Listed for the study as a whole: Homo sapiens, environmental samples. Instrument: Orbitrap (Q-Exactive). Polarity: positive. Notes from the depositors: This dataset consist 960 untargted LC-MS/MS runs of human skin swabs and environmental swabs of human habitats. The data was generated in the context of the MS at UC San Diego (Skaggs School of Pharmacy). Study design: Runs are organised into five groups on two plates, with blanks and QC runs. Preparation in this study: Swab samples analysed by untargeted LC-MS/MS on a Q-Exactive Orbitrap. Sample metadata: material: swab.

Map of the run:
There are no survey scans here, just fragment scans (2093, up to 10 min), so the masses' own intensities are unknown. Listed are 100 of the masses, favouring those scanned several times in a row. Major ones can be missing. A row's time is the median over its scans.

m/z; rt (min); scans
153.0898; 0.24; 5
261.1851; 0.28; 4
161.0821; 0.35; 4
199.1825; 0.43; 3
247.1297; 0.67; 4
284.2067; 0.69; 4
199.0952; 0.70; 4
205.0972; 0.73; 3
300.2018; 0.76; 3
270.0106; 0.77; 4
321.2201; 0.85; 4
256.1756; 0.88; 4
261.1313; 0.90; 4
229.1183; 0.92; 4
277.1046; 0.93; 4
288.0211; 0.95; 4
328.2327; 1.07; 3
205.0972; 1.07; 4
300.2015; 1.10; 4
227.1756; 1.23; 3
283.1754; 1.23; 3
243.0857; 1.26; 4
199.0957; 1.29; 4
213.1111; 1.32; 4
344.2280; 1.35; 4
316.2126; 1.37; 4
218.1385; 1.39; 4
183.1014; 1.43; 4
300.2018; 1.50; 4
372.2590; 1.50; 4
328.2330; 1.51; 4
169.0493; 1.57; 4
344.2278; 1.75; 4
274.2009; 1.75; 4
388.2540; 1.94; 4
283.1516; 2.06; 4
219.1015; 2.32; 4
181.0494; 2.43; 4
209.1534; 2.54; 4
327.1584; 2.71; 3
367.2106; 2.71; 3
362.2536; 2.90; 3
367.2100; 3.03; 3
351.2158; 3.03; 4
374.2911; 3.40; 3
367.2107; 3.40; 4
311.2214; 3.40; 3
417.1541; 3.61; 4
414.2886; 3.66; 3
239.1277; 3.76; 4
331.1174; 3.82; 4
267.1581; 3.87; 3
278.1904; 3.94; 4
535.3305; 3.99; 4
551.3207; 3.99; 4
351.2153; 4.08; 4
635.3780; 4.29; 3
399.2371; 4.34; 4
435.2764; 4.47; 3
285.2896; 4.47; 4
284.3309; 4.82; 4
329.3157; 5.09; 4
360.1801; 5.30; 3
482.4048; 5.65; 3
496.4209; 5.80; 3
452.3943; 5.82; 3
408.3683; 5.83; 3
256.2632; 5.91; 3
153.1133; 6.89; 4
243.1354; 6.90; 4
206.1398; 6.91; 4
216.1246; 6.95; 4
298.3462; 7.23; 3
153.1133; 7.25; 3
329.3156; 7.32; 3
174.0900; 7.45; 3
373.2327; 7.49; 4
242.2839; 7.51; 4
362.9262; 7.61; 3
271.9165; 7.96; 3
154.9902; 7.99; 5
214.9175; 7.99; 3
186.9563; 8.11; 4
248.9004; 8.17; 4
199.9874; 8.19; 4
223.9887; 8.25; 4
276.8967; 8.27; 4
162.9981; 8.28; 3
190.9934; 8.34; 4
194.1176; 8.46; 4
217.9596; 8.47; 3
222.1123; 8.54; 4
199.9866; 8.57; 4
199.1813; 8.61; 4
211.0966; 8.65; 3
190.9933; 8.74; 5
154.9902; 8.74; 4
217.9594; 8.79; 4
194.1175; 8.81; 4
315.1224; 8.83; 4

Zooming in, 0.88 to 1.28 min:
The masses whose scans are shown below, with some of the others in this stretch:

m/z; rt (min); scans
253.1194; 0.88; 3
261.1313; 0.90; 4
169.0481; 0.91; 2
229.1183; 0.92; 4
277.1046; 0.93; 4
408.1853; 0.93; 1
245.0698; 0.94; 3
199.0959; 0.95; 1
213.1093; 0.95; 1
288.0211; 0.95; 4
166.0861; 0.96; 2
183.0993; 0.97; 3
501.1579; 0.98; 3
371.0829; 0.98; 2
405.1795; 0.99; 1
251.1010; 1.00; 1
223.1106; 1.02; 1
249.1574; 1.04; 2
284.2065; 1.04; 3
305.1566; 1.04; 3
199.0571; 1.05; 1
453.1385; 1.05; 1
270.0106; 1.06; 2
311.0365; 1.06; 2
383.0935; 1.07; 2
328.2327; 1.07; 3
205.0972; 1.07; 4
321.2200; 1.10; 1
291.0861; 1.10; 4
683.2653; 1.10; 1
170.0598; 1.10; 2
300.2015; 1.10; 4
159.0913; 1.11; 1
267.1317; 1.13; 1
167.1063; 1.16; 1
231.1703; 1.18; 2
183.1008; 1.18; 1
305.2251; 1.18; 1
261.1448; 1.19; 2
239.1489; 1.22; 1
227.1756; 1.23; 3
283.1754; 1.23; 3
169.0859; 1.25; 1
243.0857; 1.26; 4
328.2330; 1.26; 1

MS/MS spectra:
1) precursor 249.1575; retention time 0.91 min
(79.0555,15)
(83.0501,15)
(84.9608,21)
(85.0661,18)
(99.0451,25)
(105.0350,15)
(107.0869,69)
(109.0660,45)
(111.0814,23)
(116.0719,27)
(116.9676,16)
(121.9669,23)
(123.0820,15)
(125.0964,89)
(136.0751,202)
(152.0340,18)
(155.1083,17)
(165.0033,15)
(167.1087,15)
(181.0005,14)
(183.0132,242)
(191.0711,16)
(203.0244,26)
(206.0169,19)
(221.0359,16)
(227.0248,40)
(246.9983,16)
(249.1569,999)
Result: Ion formula probably C12H22N2NaO2+.

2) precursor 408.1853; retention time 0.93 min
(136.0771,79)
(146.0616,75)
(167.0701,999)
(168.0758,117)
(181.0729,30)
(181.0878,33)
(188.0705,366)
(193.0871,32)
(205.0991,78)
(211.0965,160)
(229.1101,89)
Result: The ion is C17H30NO10+. A better scan would help confirm this.
Assigned peaks: m/z 211.0965 C11H15O4+ | m/z 188.0705 C11H10NO2+ | m/z 167.0701 C9H11O3+

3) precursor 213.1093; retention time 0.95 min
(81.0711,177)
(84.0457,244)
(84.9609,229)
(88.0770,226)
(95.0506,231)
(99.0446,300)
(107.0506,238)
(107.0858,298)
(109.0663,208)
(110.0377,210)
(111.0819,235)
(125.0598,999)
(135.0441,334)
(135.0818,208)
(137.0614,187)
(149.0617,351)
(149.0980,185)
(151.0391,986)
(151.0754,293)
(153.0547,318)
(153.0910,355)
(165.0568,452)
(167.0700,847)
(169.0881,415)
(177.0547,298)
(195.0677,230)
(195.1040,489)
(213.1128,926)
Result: By mass alone: 153.0547 C8H9O3+. Formula: undetermined. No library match.

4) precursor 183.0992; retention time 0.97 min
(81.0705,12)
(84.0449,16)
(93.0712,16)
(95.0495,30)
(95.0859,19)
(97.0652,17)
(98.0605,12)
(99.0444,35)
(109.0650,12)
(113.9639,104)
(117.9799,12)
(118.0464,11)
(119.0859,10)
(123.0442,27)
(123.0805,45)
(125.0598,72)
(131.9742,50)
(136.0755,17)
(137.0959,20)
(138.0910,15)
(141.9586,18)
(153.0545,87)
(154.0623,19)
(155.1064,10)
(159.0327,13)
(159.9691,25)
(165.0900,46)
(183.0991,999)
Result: Mass differences fit H2O to 165.0900. By mass alone: 125.0598 C7H9O2+, 123.0442 C7H7O2+, 109.0650 C7H9O+. Formula: undetermined. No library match.

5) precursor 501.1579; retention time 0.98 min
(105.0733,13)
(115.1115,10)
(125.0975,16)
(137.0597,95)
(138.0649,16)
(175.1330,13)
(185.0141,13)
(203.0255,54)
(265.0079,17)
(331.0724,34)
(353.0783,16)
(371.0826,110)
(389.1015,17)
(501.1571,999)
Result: Tentatively Kelampayoside A, COc1cc(OC2OC(COC3OCC(O)(CO)C3O)C(O)C(O)C2O)cc(OC)c1OC or a related isomer (C20H30O13, [M+Na]+). A better scan would help confirm this.
Structure candidates for C20H30O13 [M+Na]+, most likely first: Kelampayoside A, COc1cc(OC2OC(COC3OCC(O)(CO)C3O)C(O)C(O)C2O)cc(OC)c1OC 13% | COc1cc(OC2OC(COC3OCC(O)C(O)C3O)C(O)C(O)C2O)cc(OC)c1OC 4% | not listed 83%
Assigned peaks: m/z 501.1571 precursor | m/z 371.0826 C12H19O13+ | m/z 175.1330 C9H19O3+ | m/z 137.0597 C8H9O2+ | m/z 115.1115 C7H15O+

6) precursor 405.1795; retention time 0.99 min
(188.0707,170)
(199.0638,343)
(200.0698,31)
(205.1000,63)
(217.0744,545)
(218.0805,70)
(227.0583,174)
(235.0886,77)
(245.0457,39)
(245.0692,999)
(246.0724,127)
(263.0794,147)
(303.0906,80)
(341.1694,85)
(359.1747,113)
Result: Mass differences fit CH2O2 to 359.1747. Formula candidates: C16H29N4O6S+ 0.19. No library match.

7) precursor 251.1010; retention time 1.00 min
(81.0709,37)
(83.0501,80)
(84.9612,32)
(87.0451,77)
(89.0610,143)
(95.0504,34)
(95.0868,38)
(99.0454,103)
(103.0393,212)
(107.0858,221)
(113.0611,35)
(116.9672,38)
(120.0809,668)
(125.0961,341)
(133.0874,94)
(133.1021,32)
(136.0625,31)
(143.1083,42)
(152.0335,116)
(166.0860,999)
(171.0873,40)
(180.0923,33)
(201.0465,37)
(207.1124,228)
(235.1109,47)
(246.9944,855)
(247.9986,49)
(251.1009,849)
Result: Ion formula probably C10H16N2NaO4+.
Assigned peaks: m/z 251.1009 precursor | m/z 166.0860 C9H12NO2+ (CH4NNaO2 lost) | m/z 152.0335 C7H6NO3+ | m/z 125.0961 C8H13O+ | m/z 120.0809 C8H10N+ | m/z 107.0858 C8H11+ | m/z 103.0393 C4H7O3+ | m/z 83.0501 C5H7O+

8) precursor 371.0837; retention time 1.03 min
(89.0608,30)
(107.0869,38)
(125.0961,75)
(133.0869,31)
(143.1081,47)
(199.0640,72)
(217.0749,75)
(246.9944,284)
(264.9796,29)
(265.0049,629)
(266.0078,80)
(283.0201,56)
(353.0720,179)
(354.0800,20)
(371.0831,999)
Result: By mass alone: 125.0961 C8H13O+. Formula: undetermined. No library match.

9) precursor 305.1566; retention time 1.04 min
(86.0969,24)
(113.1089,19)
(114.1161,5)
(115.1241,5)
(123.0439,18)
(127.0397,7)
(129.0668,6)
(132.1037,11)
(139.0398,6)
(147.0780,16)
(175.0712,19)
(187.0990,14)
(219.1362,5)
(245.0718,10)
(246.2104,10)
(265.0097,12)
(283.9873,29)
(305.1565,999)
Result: By mass alone: 86.0969 C5H12N+. Often a marker: 86.0969 (leucine or isoleucine immonium); isomers are possible. Formula: undetermined. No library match.

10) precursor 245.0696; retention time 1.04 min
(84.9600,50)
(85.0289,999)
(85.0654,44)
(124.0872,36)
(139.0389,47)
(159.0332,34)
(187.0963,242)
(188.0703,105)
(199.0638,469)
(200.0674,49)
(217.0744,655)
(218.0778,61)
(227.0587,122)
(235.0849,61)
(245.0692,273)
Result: Mass differences fit H2O to 227.0587, CO to 217.0744, CH2O2 to 199.0638. By mass alone: 85.0289 C4H5O2+. Formula: undetermined. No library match.

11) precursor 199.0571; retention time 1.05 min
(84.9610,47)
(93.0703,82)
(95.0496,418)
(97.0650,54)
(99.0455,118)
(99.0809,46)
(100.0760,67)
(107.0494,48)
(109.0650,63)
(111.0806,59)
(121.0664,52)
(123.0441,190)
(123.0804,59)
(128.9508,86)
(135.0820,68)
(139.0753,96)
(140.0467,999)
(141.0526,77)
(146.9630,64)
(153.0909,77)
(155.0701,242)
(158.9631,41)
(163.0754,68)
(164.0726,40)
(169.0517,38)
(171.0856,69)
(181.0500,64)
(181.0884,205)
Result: By mass alone: 97.0650 C6H9O+. Formula candidates: C7H12NaO5+ 0.11. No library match.

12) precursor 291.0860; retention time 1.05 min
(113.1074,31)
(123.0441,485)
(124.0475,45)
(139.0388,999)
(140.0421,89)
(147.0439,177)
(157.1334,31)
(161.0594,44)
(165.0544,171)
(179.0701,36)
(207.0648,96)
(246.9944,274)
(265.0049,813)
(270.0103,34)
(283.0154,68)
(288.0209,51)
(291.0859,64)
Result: Likely epicatechin, Oc1cc(O)c2c(c1)OC(c1ccc(O)c(O)c1)C(O)C2 (C15H14O6, [M+H]+). Likely class: Flavonoids.
Structure candidates for C15H14O6 [M+H]+, most likely first: epicatechin, Oc1cc(O)c2c(c1)OC(c1ccc(O)c(O)c1)C(O)C2 88% | not listed 12%
Assigned peaks: m/z 291.0859 precursor | m/z 207.0648 C11H11O4+ (C4H4O2 lost) | m/z 165.0544 C9H9O3+ | m/z 161.0594 C10H9O2+ | m/z 147.0439 C9H7O2+ | m/z 139.0388 C7H7O3+ | m/z 123.0441 C7H7O2+

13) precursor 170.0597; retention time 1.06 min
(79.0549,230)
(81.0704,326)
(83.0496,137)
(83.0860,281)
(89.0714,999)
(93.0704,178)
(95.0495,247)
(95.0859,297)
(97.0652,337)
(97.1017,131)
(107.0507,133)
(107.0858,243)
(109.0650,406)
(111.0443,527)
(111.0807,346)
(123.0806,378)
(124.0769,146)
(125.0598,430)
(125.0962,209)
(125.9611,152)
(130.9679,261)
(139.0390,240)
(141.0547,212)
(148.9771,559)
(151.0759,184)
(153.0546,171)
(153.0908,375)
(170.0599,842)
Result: The ion is C11H8NO+. This ion alone may not settle the call. Much of the strong signal is not assigned to this ion.

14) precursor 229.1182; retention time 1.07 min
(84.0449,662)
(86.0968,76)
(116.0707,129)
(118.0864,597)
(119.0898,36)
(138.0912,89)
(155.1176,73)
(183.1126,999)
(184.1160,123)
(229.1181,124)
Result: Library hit: Pyroglutamylvaline; C10H16N2O4; [M+H]+; CC(C)C(NC(=O)C1CCC(=O)N1)C(=O)O. (Organic acids and derivatives > Carboxylic acids and derivatives).
Assigned peaks: m/z 229.1181 precursor | m/z 183.1126 C9H15N2O2+ (CH2O2 lost) | m/z 155.1176 C8H15N2O+ (C2H2O3 lost) | m/z 138.0912 C8H12NO+ (C2H5NO3 lost) | m/z 118.0864 C5H12NO2+ | m/z 116.0707 C5H10NO2+ | m/z 86.0968 C5H12N+ | m/z 84.0449 C4H6NO+ (*C1CCC(=O)N1)

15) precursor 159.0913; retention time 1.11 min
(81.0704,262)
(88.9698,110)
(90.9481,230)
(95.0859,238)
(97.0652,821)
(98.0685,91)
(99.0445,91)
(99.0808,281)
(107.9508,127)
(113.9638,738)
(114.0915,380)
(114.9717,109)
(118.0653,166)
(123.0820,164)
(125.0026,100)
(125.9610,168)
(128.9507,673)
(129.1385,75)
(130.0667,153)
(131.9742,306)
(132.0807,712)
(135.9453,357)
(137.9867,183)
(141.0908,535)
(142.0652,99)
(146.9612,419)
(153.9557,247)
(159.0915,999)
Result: The ion is C10H11N2+. A better scan would help confirm this. Much of the strong signal is not assigned to this ion.

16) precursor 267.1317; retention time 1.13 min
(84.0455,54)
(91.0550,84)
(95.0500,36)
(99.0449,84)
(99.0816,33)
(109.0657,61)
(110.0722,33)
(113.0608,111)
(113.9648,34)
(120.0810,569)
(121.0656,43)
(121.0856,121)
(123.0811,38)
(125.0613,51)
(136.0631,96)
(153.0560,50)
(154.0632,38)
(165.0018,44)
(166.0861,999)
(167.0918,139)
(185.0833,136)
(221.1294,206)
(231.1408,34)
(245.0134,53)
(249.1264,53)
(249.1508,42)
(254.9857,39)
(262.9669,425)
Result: Formula: undetermined. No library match.

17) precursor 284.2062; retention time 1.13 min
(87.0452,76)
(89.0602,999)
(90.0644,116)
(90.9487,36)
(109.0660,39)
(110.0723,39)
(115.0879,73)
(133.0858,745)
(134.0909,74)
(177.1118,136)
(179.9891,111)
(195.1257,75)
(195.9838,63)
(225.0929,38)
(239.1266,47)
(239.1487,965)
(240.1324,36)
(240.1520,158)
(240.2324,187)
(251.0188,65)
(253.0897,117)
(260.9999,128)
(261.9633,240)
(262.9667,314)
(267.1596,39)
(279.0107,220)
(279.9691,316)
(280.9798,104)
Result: Likely formula C12H26O6 ([M+NH4]+, ion C12H30NO6+). A better scan would help confirm this.
Assigned peaks: m/z 239.1487 C10H23O6+ (C2H7N lost) | m/z 133.0858 C6H13O3+ | m/z 89.0602 C4H9O2+

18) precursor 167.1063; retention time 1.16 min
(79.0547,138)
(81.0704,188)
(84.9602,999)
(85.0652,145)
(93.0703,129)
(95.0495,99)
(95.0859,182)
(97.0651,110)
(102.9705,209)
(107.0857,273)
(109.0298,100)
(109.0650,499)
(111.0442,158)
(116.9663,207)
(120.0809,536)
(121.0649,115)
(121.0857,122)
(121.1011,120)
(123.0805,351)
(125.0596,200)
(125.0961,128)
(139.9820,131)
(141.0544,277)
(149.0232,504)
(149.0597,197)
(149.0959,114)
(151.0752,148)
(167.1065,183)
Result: Mass differences fit C2H2O to 125.0961, C3H6 to 125.0596, C4H8 to 111.0442, C2H4O2 to 107.0857. By mass alone: 125.0961 C8H13O+, 125.0596 C7H9O2+, 123.0805 C8H11O+, 121.1011 C9H13+, 121.0649 C8H9O+, 120.0809 C8H10N+, 111.0442 C6H7O2+, 109.0650 C7H9O+, 107.0857 C8H11+, 97.0651 C6H9O+, 95.0859 C7H11+, 95.0495 C6H7O+, 93.0703 C7H9+, 85.0652 C5H9O+, 81.0704 C6H9+, 79.0547 C6H7+. Often a marker: 120.0809 (phenylalanine immonium); isomers are possible. Formula: undetermined. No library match.

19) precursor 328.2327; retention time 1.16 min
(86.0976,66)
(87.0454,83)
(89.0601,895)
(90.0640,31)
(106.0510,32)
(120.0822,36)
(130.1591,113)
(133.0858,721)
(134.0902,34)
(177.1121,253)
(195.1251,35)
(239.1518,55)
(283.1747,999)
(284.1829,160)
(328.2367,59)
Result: Tentatively CCOCCOCCOCCOCCOCCOCCO (C14H30O7, [M+NH4]+). Likely class: Organooxygen compounds.
Structure candidates for C14H30O7 [M+NH4]+, most likely first: CCOCCOCCOCCOCCOCCOCCO 61% | not listed 39%
Assigned peaks: m/z 328.2367 precursor | m/z 283.1747 C12H27O7+ (C2H7N lost) | m/z 177.1121 C8H17O4+ | m/z 133.0858 C6H13O3+ | m/z 89.0601 C4H9O2+

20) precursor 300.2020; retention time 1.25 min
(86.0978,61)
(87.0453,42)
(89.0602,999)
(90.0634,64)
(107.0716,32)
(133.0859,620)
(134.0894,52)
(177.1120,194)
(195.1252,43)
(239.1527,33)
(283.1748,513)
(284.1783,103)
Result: [M+NH4]+ of C12H26O7: Hexaethylene glycol, OCCOCCOCCOCCOCCOCCO. Likely class: Organooxygen compounds.
Structure candidates for C12H26O7 [M+NH4]+, most likely first: Hexaethylene glycol, OCCOCCOCCOCCOCCOCCO 94% | not listed 6%
Assigned peaks: m/z 283.1748 C12H27O7+ (NH3 lost) | m/z 133.0859 C6H13O3+ (*CCOCCOCCO) | m/z 89.0602 C4H9O2+ (*CCOCCO)

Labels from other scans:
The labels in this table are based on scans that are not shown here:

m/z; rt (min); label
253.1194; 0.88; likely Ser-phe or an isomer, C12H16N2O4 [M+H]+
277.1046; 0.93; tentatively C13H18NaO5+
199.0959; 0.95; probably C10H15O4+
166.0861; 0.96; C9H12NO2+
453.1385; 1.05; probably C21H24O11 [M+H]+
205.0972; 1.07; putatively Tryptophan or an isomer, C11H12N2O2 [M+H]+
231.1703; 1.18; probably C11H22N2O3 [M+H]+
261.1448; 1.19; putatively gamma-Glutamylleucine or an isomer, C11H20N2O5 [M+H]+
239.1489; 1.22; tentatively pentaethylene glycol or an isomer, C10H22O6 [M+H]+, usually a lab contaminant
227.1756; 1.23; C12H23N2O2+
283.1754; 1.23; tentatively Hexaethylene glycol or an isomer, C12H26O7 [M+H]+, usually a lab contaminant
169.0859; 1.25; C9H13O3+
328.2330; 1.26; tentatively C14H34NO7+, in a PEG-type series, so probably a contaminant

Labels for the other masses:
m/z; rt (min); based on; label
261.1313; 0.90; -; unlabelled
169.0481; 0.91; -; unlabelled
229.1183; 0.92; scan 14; putatively Pyroglutamylvaline, C10H16N2O4 [M+H]+
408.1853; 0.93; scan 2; probably C17H30NO10+
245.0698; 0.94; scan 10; unlabelled
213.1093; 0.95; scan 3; unlabelled
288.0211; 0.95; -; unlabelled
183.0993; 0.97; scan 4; unlabelled
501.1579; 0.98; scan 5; tentatively Kelampayoside A or an isomer, C20H30O13 [M+Na]+
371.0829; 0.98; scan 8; unlabelled
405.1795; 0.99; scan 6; unlabelled
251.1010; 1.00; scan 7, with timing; probably [M+Na]+ of the molecule that gives 229.1183 (putatively Pyroglutamylvaline)
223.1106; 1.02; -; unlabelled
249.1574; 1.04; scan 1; tentatively C12H22N2NaO2+
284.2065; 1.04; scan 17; probably C12H26O6 [M+NH4]+, in a PEG-type series, so probably a contaminant
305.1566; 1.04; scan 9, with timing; probably [M+Na]+ of the molecule that gives 300.2015 (Hexaethylene glycol), usually a lab contaminant
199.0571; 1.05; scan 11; unlabelled
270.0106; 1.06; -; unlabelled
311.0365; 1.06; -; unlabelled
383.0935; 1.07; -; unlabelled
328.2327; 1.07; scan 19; tentatively CCOCCOCCOCCOCCOCCOCCO, C14H30O7 [M+NH4]+, usually a lab contaminant
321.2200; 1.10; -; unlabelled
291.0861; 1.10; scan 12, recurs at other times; likely epicatechin, C15H14O6 [M+H]+ (perhaps background, or a peak's tail)
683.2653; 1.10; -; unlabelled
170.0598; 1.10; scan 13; probably C11H8NO+ (the spectrum may be mixed)
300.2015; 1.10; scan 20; Hexaethylene glycol, C12H26O7 [M+NH4]+, usually a lab contaminant
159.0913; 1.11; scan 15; probably C10H11N2+ (the spectrum may be mixed)
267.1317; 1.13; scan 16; unlabelled
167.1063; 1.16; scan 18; unlabelled
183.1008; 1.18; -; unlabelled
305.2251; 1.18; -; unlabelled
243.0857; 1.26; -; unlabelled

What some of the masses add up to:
- At 0.92 min, 2 masses probably come from one molecule, putatively Pyroglutamylvaline (C10H16N2O4): 229.1183 [M+H]+ and 251.1010 [M+Na]+.
- At 1.10 min, 2 masses probably come from one molecule, Hexaethylene glycol (C12H26O7), usually a lab contaminant: 300.2015 [M+NH4]+ and 305.1566 [M+Na]+.